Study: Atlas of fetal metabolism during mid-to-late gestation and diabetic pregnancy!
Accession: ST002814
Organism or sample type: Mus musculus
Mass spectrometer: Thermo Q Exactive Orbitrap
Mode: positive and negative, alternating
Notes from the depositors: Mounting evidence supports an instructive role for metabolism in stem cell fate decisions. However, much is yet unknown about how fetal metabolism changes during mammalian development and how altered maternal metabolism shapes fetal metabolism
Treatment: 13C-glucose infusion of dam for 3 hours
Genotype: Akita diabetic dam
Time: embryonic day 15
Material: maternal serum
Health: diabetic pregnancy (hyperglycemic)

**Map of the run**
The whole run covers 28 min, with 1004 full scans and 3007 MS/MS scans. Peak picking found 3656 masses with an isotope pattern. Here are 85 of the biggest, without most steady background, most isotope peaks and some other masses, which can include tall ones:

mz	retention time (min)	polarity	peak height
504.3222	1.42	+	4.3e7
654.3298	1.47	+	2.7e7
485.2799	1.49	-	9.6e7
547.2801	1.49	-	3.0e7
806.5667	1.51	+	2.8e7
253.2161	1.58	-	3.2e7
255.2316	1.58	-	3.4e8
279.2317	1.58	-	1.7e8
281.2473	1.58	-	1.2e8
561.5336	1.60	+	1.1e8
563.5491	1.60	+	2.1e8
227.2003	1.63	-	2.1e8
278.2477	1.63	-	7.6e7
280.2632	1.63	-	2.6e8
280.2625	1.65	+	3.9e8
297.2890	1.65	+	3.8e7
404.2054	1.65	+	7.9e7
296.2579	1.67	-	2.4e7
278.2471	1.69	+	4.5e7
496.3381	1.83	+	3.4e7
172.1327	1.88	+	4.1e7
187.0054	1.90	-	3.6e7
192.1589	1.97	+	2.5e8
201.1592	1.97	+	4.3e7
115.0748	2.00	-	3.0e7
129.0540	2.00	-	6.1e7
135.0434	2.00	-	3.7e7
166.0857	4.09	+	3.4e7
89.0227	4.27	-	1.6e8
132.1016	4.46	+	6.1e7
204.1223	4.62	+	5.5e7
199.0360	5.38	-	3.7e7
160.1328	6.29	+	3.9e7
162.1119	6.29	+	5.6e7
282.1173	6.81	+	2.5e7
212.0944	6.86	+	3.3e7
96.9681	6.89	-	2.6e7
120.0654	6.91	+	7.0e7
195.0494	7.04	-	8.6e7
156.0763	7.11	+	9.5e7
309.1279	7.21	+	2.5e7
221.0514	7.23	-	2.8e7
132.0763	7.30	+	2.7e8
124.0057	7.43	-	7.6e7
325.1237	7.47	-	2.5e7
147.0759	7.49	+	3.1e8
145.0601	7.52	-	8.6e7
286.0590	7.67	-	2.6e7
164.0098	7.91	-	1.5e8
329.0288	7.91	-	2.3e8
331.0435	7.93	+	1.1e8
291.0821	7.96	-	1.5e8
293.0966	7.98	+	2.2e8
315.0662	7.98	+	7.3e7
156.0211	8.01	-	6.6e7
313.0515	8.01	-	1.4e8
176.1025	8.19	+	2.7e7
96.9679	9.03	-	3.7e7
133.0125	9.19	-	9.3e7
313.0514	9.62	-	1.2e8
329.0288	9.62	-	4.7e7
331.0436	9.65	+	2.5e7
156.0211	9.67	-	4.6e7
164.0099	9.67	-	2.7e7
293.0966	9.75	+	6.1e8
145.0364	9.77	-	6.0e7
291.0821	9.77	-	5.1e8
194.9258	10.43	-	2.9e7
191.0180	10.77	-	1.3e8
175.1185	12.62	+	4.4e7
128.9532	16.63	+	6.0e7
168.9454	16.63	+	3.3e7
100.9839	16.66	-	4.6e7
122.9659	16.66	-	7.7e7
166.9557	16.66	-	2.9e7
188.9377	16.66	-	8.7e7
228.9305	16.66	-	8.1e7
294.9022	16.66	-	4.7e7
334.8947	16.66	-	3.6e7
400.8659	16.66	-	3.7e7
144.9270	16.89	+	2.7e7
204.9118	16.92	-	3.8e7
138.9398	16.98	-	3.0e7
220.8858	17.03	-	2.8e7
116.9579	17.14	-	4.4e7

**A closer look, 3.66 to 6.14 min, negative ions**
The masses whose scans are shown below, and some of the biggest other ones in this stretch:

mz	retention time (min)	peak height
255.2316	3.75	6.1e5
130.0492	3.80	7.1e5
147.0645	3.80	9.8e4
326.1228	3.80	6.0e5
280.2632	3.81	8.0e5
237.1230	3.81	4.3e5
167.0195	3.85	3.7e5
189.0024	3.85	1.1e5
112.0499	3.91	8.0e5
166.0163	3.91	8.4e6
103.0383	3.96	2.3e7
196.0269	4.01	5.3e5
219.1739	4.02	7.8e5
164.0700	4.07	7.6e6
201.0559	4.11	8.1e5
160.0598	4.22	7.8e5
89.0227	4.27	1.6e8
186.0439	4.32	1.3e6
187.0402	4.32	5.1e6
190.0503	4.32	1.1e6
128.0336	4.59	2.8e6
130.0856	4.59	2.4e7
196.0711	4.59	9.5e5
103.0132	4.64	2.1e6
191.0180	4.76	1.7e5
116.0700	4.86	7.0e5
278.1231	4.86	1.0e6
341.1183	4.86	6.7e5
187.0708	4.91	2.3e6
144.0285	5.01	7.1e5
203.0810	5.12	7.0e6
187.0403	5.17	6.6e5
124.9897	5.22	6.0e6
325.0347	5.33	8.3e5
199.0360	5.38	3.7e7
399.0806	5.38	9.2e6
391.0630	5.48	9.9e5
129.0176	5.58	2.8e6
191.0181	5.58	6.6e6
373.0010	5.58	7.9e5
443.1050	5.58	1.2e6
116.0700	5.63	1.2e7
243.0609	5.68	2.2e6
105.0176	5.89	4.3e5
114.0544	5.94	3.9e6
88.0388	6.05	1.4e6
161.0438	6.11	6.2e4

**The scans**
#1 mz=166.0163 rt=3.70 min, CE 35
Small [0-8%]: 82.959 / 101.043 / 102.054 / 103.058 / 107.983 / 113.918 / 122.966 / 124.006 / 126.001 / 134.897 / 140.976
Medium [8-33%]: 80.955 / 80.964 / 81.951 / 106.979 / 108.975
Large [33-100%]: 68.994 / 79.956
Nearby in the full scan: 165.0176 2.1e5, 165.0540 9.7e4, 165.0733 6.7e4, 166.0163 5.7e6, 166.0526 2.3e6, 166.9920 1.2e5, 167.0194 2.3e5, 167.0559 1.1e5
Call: Reads as inorganic or metal-containing ion.

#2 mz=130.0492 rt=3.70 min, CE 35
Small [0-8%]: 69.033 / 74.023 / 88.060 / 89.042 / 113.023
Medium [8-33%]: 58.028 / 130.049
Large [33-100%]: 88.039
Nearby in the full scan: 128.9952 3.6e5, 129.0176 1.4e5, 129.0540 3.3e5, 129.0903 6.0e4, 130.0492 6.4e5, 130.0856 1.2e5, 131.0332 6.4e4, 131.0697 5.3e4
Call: The ion is C5H8NO3-. This scan alone may not settle the call. Some main peaks are unassigned, so the spectrum may be mixed.

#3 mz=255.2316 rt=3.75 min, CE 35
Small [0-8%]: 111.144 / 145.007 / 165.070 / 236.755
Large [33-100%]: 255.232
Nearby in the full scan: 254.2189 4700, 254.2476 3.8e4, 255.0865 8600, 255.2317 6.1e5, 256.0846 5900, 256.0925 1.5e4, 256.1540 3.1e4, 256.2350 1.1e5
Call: Tentative composition C16H31O2-.

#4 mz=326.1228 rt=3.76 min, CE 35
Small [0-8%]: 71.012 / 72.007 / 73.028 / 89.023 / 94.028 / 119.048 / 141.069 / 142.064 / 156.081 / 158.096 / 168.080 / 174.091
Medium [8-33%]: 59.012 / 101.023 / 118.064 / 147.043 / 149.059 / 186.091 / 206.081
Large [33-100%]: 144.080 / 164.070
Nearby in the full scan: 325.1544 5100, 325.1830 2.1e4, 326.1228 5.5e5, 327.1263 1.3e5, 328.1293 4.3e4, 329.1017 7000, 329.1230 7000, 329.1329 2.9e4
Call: Tentatively O=CC(NC(Cc1ccccc1)C(=O)O)C(O)C(O)C(O)CO (C15H21NO7, [M-H]-).
Peak assignments:
- 206.081 C11H12NO3- (loss of C4H8O4)
Ranked candidates for C15H21NO7 [M-H]-:
- O=CC(NC(Cc1ccccc1)C(=O)O)C(O)C(O)C(O)CO: 0.52
- O=C(O)C(Cc1ccccc1)NC1C(O)OC(CO)C(O)C1O (in silico): 0.05
- something else: 0.43

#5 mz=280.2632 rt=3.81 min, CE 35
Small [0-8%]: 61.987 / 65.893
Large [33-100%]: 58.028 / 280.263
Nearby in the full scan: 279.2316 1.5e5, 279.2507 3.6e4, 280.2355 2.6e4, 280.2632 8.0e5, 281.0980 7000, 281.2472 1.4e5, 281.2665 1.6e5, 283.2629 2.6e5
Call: Tentative composition C18H34NO-.

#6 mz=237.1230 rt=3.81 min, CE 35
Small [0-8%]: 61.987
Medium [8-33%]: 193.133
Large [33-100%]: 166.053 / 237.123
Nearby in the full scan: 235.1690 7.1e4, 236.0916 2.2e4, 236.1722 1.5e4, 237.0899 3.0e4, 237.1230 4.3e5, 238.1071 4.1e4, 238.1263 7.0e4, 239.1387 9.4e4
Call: Tentative composition C12H17N2O3-. This scan alone may not settle the call.

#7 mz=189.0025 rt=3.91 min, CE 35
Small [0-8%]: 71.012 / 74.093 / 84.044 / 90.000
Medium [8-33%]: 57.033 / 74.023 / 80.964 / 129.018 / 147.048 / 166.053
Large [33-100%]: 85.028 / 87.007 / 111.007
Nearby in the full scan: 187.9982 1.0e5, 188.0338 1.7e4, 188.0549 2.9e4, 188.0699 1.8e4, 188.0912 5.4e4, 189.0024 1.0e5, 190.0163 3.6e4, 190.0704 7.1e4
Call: Ion C6H5O7-, likely [M-H]- of C6H6O7; structure open. Some main peaks are unassigned, so the spectrum may be mixed.

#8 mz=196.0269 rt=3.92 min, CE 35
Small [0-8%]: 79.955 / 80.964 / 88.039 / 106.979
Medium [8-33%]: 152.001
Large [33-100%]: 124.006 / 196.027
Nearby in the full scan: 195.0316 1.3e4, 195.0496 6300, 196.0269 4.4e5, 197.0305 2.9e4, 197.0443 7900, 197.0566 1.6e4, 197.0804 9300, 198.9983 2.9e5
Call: Ion C5H10NO5S-, likely [M-H]- of C5H11NO5S; structure open.

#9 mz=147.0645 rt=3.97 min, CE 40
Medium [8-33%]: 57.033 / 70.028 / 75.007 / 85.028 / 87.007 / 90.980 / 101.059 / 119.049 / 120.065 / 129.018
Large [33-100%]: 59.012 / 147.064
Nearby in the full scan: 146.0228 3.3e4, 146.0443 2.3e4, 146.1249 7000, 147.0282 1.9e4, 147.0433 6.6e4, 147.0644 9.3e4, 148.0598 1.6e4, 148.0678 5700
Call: The ion is C6H11O4-. This scan alone may not settle the call. Some main peaks are unassigned, so the spectrum may be mixed.

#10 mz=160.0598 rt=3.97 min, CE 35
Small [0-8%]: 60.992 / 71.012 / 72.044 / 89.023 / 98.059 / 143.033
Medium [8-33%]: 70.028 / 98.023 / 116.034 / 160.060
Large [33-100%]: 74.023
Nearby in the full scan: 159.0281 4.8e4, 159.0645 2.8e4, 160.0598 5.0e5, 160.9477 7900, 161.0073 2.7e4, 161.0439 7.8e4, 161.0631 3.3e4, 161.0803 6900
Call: The ion is C6H10NO4-. Some main peaks are unassigned, so the spectrum may be mixed.

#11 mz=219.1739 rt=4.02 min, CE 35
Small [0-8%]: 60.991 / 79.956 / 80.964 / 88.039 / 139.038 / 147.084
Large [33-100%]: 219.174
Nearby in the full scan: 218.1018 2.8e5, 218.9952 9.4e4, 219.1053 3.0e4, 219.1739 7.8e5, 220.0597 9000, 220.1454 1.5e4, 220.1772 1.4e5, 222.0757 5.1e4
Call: Tentative composition C15H23O-. This scan alone may not settle the call.

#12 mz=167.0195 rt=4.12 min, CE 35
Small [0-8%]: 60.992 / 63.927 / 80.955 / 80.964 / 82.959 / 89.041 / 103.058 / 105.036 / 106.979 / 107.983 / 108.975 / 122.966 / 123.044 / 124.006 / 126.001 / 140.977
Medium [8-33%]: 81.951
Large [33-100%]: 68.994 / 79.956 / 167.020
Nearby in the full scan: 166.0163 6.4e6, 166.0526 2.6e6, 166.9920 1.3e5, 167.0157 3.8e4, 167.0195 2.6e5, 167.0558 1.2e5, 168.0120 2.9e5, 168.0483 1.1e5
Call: Reads as inorganic or metal-containing ion. The spectrum may be mixed.

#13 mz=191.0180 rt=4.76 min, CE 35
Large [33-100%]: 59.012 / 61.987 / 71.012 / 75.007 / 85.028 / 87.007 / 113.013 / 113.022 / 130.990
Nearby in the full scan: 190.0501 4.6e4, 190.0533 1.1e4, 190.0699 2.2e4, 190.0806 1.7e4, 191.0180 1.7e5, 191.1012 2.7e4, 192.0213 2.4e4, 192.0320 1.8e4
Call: Tentative composition C6H7O7-. This scan alone may not settle the call. Some main peaks are unassigned, so the spectrum may be mixed.

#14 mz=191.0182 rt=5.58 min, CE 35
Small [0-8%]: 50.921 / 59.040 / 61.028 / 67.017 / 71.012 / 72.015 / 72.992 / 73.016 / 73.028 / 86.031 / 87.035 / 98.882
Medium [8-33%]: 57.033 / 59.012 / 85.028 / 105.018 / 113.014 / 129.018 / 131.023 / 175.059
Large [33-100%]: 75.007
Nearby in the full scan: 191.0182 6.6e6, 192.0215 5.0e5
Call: Tentative composition C6H7O7-. This scan alone may not settle the call. Some main peaks are unassigned, so the spectrum may be mixed.

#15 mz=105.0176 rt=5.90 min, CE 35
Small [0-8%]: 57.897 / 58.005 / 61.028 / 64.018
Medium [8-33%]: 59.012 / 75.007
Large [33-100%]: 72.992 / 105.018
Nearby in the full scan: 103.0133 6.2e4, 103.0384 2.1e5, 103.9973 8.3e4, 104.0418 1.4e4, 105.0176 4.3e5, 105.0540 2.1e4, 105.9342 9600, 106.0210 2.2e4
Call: Precursor loses CH2O to 75.007, CH4O to 72.992, CH2O2 to 59.012.

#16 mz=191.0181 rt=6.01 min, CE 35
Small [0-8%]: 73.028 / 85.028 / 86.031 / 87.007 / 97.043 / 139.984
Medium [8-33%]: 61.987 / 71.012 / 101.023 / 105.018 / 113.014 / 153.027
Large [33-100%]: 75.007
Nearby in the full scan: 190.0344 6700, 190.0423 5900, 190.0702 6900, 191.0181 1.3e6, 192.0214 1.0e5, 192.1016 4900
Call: Tentative composition C6H7O7-. This scan alone may not settle the call. Some main peaks are unassigned, so the spectrum may be mixed.

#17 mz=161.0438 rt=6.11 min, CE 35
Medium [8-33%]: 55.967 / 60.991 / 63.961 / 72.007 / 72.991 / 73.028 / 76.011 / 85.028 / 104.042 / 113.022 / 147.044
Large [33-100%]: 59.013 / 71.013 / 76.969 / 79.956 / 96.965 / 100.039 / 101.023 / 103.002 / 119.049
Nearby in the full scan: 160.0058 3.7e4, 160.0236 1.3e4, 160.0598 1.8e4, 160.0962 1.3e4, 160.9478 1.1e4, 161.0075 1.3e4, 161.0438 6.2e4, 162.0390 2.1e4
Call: Precursor loses C2H4O2 to 101.023. By mass alone: 71.013 C3H3O2-, 59.013 C2H3O2-.

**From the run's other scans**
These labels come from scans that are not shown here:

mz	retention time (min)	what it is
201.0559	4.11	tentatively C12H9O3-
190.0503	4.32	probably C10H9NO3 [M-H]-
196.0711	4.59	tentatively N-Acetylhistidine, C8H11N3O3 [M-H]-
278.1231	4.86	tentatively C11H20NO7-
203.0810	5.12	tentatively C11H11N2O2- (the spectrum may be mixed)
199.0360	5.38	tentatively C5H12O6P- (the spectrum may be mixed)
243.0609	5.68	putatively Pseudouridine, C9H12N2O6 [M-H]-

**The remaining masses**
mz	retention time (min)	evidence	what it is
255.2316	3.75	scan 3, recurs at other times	tentatively C16H31O2- (perhaps background, or a peak's tail)
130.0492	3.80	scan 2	probably C5H8NO3- (the spectrum may be mixed)
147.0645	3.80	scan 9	probably C6H11O4- (the spectrum may be mixed)
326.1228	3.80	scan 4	tentatively O=CC(NC(Cc1ccccc1)C(=O)O)C(O)C(O)C(O)CO, C15H21NO7 [M-H]-
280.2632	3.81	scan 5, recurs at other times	tentatively C18H34NO- (perhaps background, or a peak's tail)
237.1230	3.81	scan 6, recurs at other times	tentatively C12H17N2O3- (perhaps background, or a peak's tail)
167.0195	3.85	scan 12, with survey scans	probably an isotope peak of 166.0163
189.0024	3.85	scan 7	probably C6H6O7 [M-H]- (the spectrum may be mixed)
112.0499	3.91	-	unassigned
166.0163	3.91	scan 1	probably an inorganic or metal-containing ion
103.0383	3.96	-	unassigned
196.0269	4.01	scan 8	probably C5H11NO5S [M-H]-
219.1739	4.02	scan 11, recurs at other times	tentatively C15H23O- (perhaps background, or a peak's tail)
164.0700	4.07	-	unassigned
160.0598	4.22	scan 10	probably C6H10NO4- (the spectrum may be mixed)
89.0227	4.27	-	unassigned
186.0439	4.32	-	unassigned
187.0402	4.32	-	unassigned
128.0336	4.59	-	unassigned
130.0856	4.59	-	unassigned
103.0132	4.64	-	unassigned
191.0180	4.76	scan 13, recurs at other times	tentatively C6H7O7- (the spectrum may be mixed) (perhaps background, or a peak's tail)
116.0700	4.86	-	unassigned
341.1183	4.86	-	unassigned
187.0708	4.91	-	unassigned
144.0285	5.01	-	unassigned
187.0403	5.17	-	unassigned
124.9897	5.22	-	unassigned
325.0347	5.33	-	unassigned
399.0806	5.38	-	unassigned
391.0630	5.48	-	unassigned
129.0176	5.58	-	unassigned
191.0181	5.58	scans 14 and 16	tentatively C6H7O7- (the spectrum may be mixed)
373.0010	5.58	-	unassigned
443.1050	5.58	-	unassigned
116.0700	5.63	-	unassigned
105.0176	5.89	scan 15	unassigned
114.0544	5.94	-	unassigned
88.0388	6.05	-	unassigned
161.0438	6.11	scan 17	unassigned